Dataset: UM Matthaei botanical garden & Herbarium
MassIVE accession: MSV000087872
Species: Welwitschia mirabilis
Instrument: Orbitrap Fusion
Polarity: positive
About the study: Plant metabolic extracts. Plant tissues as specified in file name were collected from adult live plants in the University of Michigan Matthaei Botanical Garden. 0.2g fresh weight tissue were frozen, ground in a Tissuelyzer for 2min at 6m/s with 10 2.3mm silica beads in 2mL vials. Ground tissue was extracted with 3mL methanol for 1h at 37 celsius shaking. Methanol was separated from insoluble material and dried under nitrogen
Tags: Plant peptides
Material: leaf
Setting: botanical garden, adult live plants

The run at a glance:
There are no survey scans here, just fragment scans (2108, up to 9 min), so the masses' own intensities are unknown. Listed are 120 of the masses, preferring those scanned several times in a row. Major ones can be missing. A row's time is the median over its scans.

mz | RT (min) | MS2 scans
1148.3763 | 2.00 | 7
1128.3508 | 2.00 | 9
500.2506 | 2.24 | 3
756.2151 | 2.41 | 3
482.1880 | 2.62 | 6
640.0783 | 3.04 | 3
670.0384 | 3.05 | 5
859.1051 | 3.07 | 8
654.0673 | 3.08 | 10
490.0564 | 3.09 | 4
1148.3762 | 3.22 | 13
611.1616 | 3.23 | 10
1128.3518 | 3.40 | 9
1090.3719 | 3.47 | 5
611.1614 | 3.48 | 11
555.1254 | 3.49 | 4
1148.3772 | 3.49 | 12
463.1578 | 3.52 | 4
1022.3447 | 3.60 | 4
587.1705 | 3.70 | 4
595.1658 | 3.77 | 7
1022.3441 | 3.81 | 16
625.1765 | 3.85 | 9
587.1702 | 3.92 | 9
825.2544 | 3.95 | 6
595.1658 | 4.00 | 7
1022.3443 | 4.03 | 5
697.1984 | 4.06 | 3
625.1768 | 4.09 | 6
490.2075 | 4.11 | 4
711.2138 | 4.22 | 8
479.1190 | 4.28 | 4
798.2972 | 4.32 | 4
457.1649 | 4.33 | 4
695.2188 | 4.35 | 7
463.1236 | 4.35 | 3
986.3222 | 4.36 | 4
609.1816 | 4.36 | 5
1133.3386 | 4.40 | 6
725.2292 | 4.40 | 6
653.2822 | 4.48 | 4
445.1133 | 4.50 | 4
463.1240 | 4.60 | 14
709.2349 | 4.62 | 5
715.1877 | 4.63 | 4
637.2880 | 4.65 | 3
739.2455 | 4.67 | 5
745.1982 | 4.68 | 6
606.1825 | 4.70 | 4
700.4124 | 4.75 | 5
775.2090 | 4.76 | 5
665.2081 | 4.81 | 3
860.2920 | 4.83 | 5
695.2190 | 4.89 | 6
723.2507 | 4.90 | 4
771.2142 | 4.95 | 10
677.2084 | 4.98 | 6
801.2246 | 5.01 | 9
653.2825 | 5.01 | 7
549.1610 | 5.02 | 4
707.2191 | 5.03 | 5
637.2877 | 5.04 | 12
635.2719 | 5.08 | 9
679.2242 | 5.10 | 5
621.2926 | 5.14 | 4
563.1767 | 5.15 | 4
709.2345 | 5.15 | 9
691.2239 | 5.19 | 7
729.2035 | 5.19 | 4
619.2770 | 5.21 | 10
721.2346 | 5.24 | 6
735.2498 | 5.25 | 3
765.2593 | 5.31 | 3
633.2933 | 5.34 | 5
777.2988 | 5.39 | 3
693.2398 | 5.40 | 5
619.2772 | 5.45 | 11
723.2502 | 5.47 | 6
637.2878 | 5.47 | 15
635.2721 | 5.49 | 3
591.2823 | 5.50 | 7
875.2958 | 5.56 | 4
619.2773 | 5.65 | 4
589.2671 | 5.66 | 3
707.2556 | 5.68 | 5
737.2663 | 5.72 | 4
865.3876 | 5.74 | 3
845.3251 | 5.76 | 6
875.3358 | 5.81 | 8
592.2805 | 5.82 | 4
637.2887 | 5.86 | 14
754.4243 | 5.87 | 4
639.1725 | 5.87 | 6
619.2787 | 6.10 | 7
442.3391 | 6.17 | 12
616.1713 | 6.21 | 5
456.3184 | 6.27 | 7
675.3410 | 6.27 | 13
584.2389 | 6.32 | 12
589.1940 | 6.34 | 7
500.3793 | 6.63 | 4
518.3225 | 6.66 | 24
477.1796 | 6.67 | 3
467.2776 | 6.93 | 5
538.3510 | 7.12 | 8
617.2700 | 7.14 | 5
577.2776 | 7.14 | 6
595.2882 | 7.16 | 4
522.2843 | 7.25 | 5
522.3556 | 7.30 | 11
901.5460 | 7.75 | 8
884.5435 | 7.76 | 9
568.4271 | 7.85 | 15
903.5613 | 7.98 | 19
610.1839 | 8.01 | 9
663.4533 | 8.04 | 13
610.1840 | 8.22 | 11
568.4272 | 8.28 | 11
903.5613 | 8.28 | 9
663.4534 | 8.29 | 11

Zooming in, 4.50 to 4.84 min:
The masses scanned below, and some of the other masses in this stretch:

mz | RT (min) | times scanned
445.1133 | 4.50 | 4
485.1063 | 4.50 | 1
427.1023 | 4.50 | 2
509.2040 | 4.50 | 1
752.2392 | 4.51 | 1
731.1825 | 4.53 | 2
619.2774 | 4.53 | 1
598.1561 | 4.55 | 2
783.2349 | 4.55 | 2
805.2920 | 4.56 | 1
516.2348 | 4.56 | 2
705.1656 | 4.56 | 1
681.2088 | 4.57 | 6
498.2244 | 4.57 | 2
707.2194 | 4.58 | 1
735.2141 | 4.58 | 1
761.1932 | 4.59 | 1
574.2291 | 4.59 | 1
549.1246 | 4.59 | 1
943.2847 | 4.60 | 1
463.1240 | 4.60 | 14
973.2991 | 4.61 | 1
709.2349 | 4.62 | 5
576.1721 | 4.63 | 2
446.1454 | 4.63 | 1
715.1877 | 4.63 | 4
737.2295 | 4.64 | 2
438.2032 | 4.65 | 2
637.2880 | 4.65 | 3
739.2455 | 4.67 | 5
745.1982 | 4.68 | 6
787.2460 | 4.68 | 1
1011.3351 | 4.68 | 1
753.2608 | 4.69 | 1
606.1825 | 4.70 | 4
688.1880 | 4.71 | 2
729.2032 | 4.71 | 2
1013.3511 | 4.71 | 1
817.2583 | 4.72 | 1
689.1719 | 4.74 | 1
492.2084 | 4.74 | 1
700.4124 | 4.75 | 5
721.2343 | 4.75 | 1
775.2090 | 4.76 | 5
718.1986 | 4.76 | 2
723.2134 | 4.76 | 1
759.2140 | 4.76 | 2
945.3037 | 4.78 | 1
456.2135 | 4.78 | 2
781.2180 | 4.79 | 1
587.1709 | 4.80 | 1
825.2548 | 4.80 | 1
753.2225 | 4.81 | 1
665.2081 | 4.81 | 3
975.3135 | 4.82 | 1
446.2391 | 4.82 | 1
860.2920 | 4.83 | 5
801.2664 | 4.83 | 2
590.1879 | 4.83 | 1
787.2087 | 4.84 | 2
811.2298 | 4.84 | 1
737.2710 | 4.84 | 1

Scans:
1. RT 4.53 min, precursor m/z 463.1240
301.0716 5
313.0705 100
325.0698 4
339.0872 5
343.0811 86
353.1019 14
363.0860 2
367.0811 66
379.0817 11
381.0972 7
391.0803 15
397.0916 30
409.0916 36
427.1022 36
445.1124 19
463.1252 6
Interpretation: Composition C22H23O11+; not identified further. Likely class: Flavonoids.
Assigned peaks:
463.1252 precursor
445.1124 C22H21O10+
427.1022 C22H19O9+
409.0916 C22H17O8+
397.0916 C21H17O8+
391.0803 C22H15O7+
381.0972 C21H17O7+
379.0817 C21H15O7+
367.0811 C20H15O7+
353.1019 C20H17O6+
343.0811 C18H15O7+
339.0872 C19H15O6+
313.0705 C17H13O6+
301.0716 C16H13O6+

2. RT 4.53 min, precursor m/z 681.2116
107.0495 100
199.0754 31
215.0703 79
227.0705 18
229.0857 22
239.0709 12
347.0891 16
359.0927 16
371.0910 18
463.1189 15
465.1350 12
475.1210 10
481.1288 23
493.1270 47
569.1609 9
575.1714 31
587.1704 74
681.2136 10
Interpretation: Composition C42H33O9+; not identified further.
Assigned peaks:
681.2136 precursor
587.1704 C36H27O8+
575.1714 C35H27O8+
569.1609 C36H25O7+
493.1270 C30H21O7+
481.1288 C29H21O7+
465.1350 C29H21O6+
463.1189 C29H19O6+
371.0910 C23H15O5+
359.0927 C22H15O5+
239.0709 C15H11O3+
229.0857 C14H13O3+
227.0705 C14H11O3+
215.0703 C13H11O3+
199.0754 C13H11O2+
107.0495 C7H7O+

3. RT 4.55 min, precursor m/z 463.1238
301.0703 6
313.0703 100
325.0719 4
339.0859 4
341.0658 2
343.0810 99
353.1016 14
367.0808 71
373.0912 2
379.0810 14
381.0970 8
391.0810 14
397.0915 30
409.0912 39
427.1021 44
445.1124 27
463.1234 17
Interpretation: Composition C22H23O11+; not identified further. Likely class: Flavonoids.
Assigned peaks:
463.1234 precursor
445.1124 C22H21O10+
427.1021 C22H19O9+
409.0912 C22H17O8+
397.0915 C21H17O8+
391.0810 C22H15O7+
381.0970 C21H17O7+
379.0810 C21H15O7+
367.0808 C20H15O7+
353.1016 C20H17O6+
343.0810 C18H15O7+
339.0859 C19H15O6+
325.0719 C18H13O6+
313.0703 C17H13O6+
301.0703 C16H13O6+

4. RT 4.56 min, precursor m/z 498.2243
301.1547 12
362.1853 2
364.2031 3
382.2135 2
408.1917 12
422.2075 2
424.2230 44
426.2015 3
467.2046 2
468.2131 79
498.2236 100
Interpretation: Losses from the precursor: CH2O to 468.2131, C2H2O3 to 424.2230. Tentative formulas, best first: C26H32N3O7+ 0.62; C22H38NNaO8P+ 0.09. If right, neutral C26H31N3O7, [M+H]+. Assuming C26H32N3O7+: fragments: 468.2131 C25H30N3O6+, 424.2230 C24H30N3O4+, 408.1917 C23H26N3O4+, 301.1547 C17H21N2O3+.

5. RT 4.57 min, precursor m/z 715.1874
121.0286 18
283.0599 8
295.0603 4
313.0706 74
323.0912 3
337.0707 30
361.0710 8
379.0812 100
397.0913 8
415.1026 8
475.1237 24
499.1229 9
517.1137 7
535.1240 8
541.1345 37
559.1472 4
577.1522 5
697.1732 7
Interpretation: Tentative composition C34H35O17+. Likely class: Flavonoids.
Assigned peaks:
697.1732 C34H33O16+
559.1472 C27H27O13+
541.1345 C27H25O12+
535.1240 C28H23O11+
517.1137 C28H21O10+
499.1229 C25H23O11+
475.1237 C23H23O11+
415.1026 C21H19O9+
397.0913 C21H17O8+
379.0812 C21H15O7+
361.0710 C21H13O6+
337.0707 C19H13O6+
313.0706 C17H13O6+
295.0603 C17H11O5+
283.0599 C16H11O5+
121.0286 C7H5O2+

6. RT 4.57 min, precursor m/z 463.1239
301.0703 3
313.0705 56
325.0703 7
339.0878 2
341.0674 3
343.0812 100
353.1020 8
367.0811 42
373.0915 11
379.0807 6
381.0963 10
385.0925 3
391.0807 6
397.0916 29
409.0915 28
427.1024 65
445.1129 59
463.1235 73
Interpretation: Composition C22H23O11+; not identified further. Likely class: Flavonoids.
Assigned peaks:
463.1235 precursor
445.1129 C22H21O10+
427.1024 C22H19O9+
409.0915 C22H17O8+
397.0916 C21H17O8+
391.0807 C22H15O7+
381.0963 C21H17O7+
379.0807 C21H15O7+
373.0915 C19H17O8+
367.0811 C20H15O7+
353.1020 C20H17O6+
343.0812 C18H15O7+
325.0703 C18H13O6+
313.0705 C17H13O6+

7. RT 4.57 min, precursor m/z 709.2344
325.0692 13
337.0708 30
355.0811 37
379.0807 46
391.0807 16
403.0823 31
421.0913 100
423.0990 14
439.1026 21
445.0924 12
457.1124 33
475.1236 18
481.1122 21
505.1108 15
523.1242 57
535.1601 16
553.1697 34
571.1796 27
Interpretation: Composition C31H42NaO17+; not identified further. Likely class: Saccharolipids. A better scan would help confirm this.
Assigned peaks:
553.1697 C29H29O11+
535.1601 C29H27O10+
457.1124 C21H22NaO10+
439.1026 C21H20NaO9+
423.0990 C12H23O16+
337.0708 C19H13O6+
325.0692 C16H14NaO6+

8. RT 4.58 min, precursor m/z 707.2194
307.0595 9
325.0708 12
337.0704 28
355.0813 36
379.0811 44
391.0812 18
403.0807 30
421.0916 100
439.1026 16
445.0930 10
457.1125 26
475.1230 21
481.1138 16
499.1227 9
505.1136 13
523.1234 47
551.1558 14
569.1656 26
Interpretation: Likely formula C33H38O17 ([M+H]+, ion C33H39O17+).
Assigned peaks:
569.1656 C29H29O12+
499.1227 C25H23O11+
481.1138 C25H21O10+
475.1230 C23H23O11+
457.1125 C23H21O10+
439.1026 C23H19O9+
421.0916 C23H17O8+
391.0812 C22H15O7+
379.0811 C21H15O7+
355.0813 C19H15O7+
337.0704 C19H13O6+
325.0708 C18H13O6+
307.0595 C18H11O5+

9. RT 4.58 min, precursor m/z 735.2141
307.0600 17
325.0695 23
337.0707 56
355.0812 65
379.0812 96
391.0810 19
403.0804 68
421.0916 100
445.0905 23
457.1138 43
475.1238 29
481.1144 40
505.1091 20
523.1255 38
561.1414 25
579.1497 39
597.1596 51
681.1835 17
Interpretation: Likely formula C34H38O18 ([M+H]+, ion C34H39O18+).
Assigned peaks:
681.1835 C34H33O15+
597.1596 C30H29O13+
523.1255 C27H23O11+
481.1144 C25H21O10+
475.1238 C23H23O11+
457.1138 C23H21O10+
421.0916 C23H17O8+
403.0804 C23H15O7+
391.0810 C22H15O7+
379.0812 C21H15O7+
355.0812 C19H15O7+
337.0707 C19H13O6+
325.0695 C18H13O6+
307.0600 C18H11O5+

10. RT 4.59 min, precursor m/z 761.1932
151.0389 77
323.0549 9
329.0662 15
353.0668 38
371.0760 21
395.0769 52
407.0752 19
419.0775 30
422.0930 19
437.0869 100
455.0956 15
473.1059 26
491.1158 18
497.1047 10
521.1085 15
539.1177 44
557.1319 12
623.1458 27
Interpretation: Likely formula C35H36O19 ([M+H]+, ion C35H37O19+). A better scan would help confirm this.
Assigned peaks:
623.1458 C24H31O19+
557.1319 C27H25O13+
539.1177 C27H23O12+
521.1085 C27H21O11+
473.1059 C23H21O11+
455.0956 C23H19O10+
437.0869 C23H17O9+
419.0775 C23H15O8+
407.0752 C22H15O8+
395.0769 C21H15O8+
371.0760 C19H15O8+
353.0668 C19H13O7+
329.0662 C17H13O7+
323.0549 C18H11O6+
151.0389 C8H7O3+

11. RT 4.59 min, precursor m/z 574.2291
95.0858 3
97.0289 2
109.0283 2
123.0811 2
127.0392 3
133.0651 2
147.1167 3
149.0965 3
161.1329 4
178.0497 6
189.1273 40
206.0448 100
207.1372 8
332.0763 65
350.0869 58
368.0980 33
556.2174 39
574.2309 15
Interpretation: Tentative composition C29H36NO11+.
Assigned peaks:
574.2309 precursor
556.2174 C29H34NO10+
368.0980 C16H18NO9+
350.0869 C16H16NO8+
332.0763 C16H14NO7+
207.1372 C13H19O2+
206.0448 C10H8NO4+
189.1273 C13H17O+
178.0497 C9H8NO3+
161.1329 C12H17+

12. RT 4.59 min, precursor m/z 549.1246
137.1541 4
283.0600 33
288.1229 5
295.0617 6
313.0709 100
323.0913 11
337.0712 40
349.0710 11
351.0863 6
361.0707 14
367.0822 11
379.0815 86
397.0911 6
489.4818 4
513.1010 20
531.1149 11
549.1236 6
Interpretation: Likely formula C25H24O14 ([M+H]+, ion C25H25O14+). Likely class: Flavonoids.
Assigned peaks:
549.1236 precursor
531.1149 C25H23O13+
513.1010 C25H21O12+
397.0911 C21H17O8+
379.0815 C21H15O7+
367.0822 C20H15O7+
351.0863 C20H15O6+
349.0710 C20H13O6+
337.0712 C19H13O6+
323.0913 C19H15O5+
313.0709 C17H13O6+
295.0617 C17H11O5+
283.0600 C16H11O5+

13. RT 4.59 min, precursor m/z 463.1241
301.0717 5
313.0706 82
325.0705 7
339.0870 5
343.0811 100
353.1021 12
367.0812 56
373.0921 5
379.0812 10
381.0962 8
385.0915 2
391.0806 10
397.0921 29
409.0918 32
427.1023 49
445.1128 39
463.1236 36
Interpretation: Composition C22H23O11+; not identified further. Likely class: Flavonoids.
Assigned peaks:
463.1236 precursor
445.1128 C22H21O10+
427.1023 C22H19O9+
409.0918 C22H17O8+
397.0921 C21H17O8+
391.0806 C22H15O7+
381.0962 C21H17O7+
379.0812 C21H15O7+
373.0921 C19H17O8+
367.0812 C20H15O7+
353.1021 C20H17O6+
343.0811 C18H15O7+
339.0870 C19H15O6+
325.0705 C18H13O6+
313.0706 C17H13O6+
301.0717 C16H13O6+

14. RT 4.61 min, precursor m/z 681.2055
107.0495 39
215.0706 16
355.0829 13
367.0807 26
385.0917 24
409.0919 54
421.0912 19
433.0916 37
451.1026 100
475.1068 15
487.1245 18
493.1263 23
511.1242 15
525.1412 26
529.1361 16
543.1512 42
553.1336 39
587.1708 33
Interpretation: Likely formula C31H36O17 ([M+H]+, ion C31H37O17+). A better scan would help confirm this.
Assigned peaks:
553.1336 C28H25O12+
543.1512 C27H27O12+
529.1361 C26H25O12+
487.1245 C24H23O11+
475.1068 C19H23O14+
409.0919 C22H17O8+
385.0917 C20H17O8+
367.0807 C20H15O7+
355.0829 C19H15O7+
215.0706 C13H11O3+
107.0495 C7H7O+

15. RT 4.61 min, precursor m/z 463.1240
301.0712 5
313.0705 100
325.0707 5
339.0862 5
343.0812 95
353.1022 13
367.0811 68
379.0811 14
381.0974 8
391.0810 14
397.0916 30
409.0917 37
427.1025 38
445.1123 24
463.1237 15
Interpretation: Composition C22H23O11+; not identified further. Likely class: Flavonoids.
Assigned peaks:
463.1237 precursor
445.1123 C22H21O10+
427.1025 C22H19O9+
409.0917 C22H17O8+
397.0916 C21H17O8+
391.0810 C22H15O7+
381.0974 C21H17O7+
379.0811 C21H15O7+
367.0811 C20H15O7+
353.1022 C20H17O6+
343.0812 C18H15O7+
339.0862 C19H15O6+
325.0707 C18H13O6+
313.0705 C17H13O6+
301.0712 C16H13O6+

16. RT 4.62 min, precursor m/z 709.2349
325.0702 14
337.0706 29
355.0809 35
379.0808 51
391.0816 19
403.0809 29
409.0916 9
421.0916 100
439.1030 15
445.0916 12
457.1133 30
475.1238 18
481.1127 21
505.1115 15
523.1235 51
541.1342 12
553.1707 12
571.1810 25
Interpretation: Composition C31H42NaO17+; not identified further. A better scan would help confirm this.

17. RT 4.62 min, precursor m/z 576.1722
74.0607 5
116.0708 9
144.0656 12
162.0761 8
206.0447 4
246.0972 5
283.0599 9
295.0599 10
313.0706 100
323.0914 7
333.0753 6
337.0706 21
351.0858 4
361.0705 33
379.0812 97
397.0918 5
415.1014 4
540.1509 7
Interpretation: Composition C27H30NO13+; not identified further. Likely class: Flavonoids.
Assigned peaks:
540.1509 C27H26NO11+
415.1014 C21H19O9+
397.0918 C21H17O8+
379.0812 C21H15O7+
351.0858 C20H15O6+
337.0706 C19H13O6+
333.0753 C20H13O5+
323.0914 C19H15O5+
313.0706 C17H13O6+
295.0599 C17H11O5+
283.0599 C16H11O5+
246.0972 C10H16NO6+
162.0761 C6H12NO4+
144.0656 C6H10NO3+
116.0708 C5H10NO2+
74.0607 C3H8NO+

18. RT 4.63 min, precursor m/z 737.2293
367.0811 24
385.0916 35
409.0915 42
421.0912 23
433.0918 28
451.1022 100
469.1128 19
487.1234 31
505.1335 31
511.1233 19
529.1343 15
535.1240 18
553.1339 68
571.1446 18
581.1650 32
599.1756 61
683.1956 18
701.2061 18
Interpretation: Likely formula C34H40O18 ([M+H]+, ion C34H41O18+). Likely class: Flavonoids.
Assigned peaks:
701.2061 C34H37O16+
683.1956 C34H35O15+
599.1756 C30H31O13+
571.1446 C28H27O13+
529.1343 C26H25O12+
511.1233 C26H23O11+
505.1335 C24H25O12+
487.1234 C24H23O11+
469.1128 C24H21O10+
451.1022 C24H19O9+
421.0912 C23H17O8+
409.0915 C22H17O8+
385.0916 C20H17O8+
367.0811 C20H15O7+

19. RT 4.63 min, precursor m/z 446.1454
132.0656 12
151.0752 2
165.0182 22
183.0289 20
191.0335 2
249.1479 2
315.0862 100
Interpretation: Formula only (level 4): ion C22H24NO9+; adduct uncertain.
Assigned peaks:
315.0862 C17H15O6+
183.0289 C8H7O5+
165.0182 C8H5O4+

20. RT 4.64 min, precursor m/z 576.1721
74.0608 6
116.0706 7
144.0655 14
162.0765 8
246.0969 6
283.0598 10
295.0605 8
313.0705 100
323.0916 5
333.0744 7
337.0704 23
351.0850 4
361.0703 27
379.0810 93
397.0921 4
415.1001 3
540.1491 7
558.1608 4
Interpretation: Likely formula C27H29NO13 ([M+H]+, ion C27H30NO13+). Likely class: Flavonoids.
Assigned peaks:
540.1491 C27H26NO11+
397.0921 C21H17O8+
379.0810 C21H15O7+
351.0850 C20H15O6+
337.0704 C19H13O6+
333.0744 C20H13O5+
323.0916 C19H15O5+
313.0705 C17H13O6+
295.0605 C17H11O5+
283.0598 C16H11O5+
246.0969 C10H16NO6+
162.0765 C6H12NO4+
144.0655 C6H10NO3+
116.0706 C5H10NO2+
74.0608 C3H8NO+

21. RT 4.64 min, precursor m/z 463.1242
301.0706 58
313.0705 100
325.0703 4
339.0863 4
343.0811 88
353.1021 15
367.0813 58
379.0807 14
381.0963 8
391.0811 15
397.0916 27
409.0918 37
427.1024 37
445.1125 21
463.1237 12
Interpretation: Composition C22H23O11+; not identified further. Likely class: Flavonoids.
Assigned peaks:
463.1237 precursor
445.1125 C22H21O10+
427.1024 C22H19O9+
409.0918 C22H17O8+
397.0916 C21H17O8+
391.0811 C22H15O7+
381.0963 C21H17O7+
379.0807 C21H15O7+
367.0813 C20H15O7+
353.1021 C20H17O6+
343.0811 C18H15O7+
339.0863 C19H15O6+
325.0703 C18H13O6+
313.0705 C17H13O6+
301.0706 C16H13O6+

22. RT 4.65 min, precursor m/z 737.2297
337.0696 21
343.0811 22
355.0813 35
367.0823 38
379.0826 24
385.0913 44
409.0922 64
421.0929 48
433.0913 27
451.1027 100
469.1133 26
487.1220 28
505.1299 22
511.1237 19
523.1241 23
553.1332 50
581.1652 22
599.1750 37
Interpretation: Likely formula C34H40O18 ([M+H]+, ion C34H41O18+). Likely class: Flavonoids.
Assigned peaks:
599.1750 C30H31O13+
511.1237 C26H23O11+
487.1220 C24H23O11+
469.1133 C24H21O10+
451.1027 C24H19O9+
421.0929 C23H17O8+
409.0922 C22H17O8+
385.0913 C20H17O8+
379.0826 C21H15O7+
367.0823 C20H15O7+
355.0813 C19H15O7+
343.0811 C18H15O7+
337.0696 C19H13O6+

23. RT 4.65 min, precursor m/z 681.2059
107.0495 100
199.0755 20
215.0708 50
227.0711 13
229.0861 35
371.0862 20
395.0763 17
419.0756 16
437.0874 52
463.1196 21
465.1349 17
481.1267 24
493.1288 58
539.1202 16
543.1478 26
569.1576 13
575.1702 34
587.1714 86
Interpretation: Tentative composition C31H37O17+. A better scan would help confirm this.

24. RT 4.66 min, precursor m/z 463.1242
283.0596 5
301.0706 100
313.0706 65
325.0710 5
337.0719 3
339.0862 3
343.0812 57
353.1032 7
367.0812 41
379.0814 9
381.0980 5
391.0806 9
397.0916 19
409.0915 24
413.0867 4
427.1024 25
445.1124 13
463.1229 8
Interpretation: [M+H]+, C22H22O11, COc1cc(-c2cc(=O)c3c(O)c(C4OC(CO)C(O)C(O)C4O)c(O)cc3o2)ccc1O, Isoscoparin [level 2] Could also be Swertiajaponin (COc1cc2oc(-c3ccc(O)c(O)c3)cc(=O)c2c(O)c1C1OC(CO)C(O)C(O)C1O). Class: Flavonoids.
Assigned peaks:
463.1229 precursor
445.1124 C22H21O10+
427.1024 C22H19O9+
409.0915 C22H17O8+
397.0916 C21H17O8+
391.0806 C22H15O7+
381.0980 C21H17O7+
379.0814 C21H15O7+
367.0812 C20H15O7+
353.1032 C20H17O6+
343.0812 C18H15O7+
339.0862 C19H15O6+
325.0710 C18H13O6+
313.0706 C17H13O6+
301.0706 C16H13O6+

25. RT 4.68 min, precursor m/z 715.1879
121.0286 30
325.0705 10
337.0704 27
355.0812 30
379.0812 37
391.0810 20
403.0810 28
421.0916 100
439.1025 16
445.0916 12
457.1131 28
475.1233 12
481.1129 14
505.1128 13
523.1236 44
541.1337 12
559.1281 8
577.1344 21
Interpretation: Likely formula C34H34O17 ([M+H]+, ion C34H35O17+). Likely class: Flavonoids.
Structure candidates for C34H34O17 [M+H]+, most likely first:
O=C(OC1C(c2c(O)c(C3OC(CO)C(O)C(O)C3O)c(O)c3c(=O)cc(-c4ccc(O)cc4)oc23)OC(CO)C(O)C1O)c1ccc(O)cc1 (in silico): 0.07
O=C(OC1C(c2c(O)c(C3OC(CO)C(O)C(O)C3O)c3oc(-c4ccc(O)cc4)cc(=O)c3c2O)OC(CO)C(O)C1O)c1ccc(O)cc1 (in silico): 0.03
other: 0.90
Assigned peaks:
577.1344 C30H25O12+
559.1281 C23H27O16+
541.1337 C27H25O12+
523.1236 C27H23O11+
505.1128 C27H21O10+
481.1129 C25H21O10+
475.1233 C23H23O11+
457.1131 C23H21O10+
445.0916 C25H17O8+
439.1025 C23H19O9+
421.0916 C23H17O8+
403.0810 C23H15O7+
391.0810 C22H15O7+
379.0812 C21H15O7+
355.0812 C19H15O7+
337.0704 C19H13O6+
325.0705 C18H13O6+
121.0286 C7H5O2+

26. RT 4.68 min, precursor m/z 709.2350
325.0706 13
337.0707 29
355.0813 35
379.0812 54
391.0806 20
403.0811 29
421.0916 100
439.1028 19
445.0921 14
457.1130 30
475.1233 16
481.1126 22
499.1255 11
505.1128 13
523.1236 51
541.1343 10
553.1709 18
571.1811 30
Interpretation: Likely formula C31H42O17 ([M+Na]+, ion C31H42NaO17+). A better scan would help confirm this.
Assigned peaks:
553.1709 C29H29O11+
499.1255 C16H28NaO16+
457.1130 C21H22NaO10+
439.1028 C21H20NaO9+
355.0813 C19H15O7+
337.0707 C19H13O6+
325.0706 C18H13O6+

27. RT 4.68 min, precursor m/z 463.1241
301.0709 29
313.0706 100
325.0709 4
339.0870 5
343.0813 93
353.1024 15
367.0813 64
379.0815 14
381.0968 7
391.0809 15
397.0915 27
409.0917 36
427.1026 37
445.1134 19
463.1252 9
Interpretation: Composition C22H23O11+; not identified further. Likely class: Flavonoids.
Assigned peaks:
463.1252 precursor
445.1134 C22H21O10+
427.1026 C22H19O9+
409.0917 C22H17O8+
397.0915 C21H17O8+
391.0809 C22H15O7+
381.0968 C21H17O7+
379.0815 C21H15O7+
367.0813 C20H15O7+
353.1024 C20H17O6+
343.0813 C18H15O7+
339.0870 C19H15O6+
313.0706 C17H13O6+
301.0709 C16H13O6+

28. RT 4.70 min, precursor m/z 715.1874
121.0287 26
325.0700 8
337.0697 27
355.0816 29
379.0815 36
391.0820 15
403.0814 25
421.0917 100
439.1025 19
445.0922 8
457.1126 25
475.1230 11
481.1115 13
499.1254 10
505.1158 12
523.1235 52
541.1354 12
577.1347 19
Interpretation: Likely formula C34H34O17 ([M+H]+, ion C34H35O17+). Likely class: Flavonoids.
Structure candidates for C34H34O17 [M+H]+, most likely first:
O=C(OC1C(c2c(O)c(C3OC(CO)C(O)C(O)C3O)c(O)c3c(=O)cc(-c4ccc(O)cc4)oc23)OC(CO)C(O)C1O)c1ccc(O)cc1 (in silico): 0.07
O=C(OC1C(c2c(O)c(C3OC(CO)C(O)C(O)C3O)c3oc(-c4ccc(O)cc4)cc(=O)c3c2O)OC(CO)C(O)C1O)c1ccc(O)cc1 (in silico): 0.03
other: 0.90
Assigned peaks:
577.1347 C30H25O12+
541.1354 C27H25O12+
523.1235 C27H23O11+
505.1158 C27H21O10+
499.1254 C25H23O11+
481.1115 C25H21O10+
475.1230 C23H23O11+
457.1126 C23H21O10+
445.0922 C25H17O8+
439.1025 C23H19O9+
421.0917 C23H17O8+
403.0814 C23H15O7+
391.0820 C22H15O7+
379.0815 C21H15O7+
355.0816 C19H15O7+
337.0697 C19H13O6+
325.0700 C18H13O6+
121.0287 C7H5O2+

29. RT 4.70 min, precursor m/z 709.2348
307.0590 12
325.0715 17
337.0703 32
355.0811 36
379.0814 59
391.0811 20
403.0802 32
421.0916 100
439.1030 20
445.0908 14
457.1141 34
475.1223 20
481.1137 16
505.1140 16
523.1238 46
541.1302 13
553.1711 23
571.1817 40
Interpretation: Composition C31H42NaO17+; not identified further. A better scan would help confirm this.

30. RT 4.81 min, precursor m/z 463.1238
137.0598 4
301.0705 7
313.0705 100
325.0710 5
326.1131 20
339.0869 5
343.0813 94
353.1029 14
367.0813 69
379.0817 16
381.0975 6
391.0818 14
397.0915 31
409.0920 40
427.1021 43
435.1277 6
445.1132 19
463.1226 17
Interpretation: Composition C22H23O11+; not identified further. Likely class: Flavonoids.
Assigned peaks:
463.1226 precursor
445.1132 C22H21O10+
435.1277 C21H23O10+
427.1021 C22H19O9+
409.0920 C22H17O8+
397.0915 C21H17O8+
391.0818 C22H15O7+
381.0975 C21H17O7+
379.0817 C21H15O7+
367.0813 C20H15O7+
353.1029 C20H17O6+
343.0813 C18H15O7+
339.0869 C19H15O6+
325.0710 C18H13O6+
313.0705 C17H13O6+
301.0705 C16H13O6+

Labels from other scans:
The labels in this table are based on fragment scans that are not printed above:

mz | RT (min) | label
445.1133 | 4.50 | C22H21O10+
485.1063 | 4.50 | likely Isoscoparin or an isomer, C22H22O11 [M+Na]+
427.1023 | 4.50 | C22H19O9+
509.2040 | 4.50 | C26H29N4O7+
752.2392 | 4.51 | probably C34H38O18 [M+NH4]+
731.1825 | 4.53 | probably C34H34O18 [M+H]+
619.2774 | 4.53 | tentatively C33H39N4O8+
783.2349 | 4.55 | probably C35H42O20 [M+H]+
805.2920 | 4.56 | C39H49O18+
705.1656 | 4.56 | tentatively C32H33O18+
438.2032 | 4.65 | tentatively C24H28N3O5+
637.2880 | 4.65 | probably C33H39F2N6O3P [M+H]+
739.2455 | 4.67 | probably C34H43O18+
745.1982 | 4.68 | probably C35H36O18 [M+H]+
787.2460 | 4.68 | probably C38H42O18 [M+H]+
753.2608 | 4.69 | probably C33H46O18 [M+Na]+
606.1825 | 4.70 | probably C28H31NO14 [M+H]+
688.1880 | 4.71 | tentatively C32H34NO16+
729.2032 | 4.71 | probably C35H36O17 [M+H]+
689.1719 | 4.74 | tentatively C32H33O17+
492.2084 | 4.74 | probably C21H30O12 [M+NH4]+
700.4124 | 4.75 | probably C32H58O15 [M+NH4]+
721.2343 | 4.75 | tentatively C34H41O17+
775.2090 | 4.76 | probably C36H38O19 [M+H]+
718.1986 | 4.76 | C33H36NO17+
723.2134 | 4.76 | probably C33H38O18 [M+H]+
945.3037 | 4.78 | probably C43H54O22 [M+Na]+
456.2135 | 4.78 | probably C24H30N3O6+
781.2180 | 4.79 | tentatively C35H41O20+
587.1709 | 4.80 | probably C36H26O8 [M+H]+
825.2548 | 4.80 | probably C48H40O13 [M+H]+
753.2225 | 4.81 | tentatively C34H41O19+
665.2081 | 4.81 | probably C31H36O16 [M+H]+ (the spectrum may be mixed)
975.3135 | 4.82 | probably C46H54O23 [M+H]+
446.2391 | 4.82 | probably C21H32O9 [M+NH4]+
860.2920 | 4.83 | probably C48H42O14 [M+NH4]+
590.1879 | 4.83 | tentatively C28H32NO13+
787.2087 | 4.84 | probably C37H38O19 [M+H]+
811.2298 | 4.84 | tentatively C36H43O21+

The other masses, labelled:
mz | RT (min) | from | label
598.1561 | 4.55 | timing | probably [M+Na]+ of the molecule that gives 576.1721 (C27H29NO13)
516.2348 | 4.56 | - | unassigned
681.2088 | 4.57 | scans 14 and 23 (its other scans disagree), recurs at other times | probably C31H36O17 [M+H]+ (perhaps background, or a peak's tail)
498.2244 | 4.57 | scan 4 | unassigned
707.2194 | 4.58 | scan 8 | probably C33H38O17 [M+H]+
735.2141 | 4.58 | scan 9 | probably C34H38O18 [M+H]+
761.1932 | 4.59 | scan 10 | probably C35H36O19 [M+H]+
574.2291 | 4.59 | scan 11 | tentatively C29H36NO11+
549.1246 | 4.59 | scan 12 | probably C25H24O14 [M+H]+
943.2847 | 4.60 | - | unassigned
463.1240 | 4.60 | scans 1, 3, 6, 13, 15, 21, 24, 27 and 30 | putatively Isoscoparin or an isomer, C22H22O11 [M+H]+
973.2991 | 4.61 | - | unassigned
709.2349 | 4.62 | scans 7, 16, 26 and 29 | probably C31H42O17 [M+Na]+
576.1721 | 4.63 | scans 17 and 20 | probably C27H29NO13 [M+H]+
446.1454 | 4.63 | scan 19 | C22H24NO9+
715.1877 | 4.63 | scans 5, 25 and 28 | probably C34H34O17 [M+H]+
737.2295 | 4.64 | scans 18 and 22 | probably C34H40O18 [M+H]+
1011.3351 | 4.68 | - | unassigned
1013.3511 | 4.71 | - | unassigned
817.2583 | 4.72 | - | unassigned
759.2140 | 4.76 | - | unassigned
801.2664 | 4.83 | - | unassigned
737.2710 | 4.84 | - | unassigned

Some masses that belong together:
- At 4.63 min, 2 masses probably come from one molecule, C27H29NO13: 576.1721 [M+H]+ and 598.1561 [M+Na]+.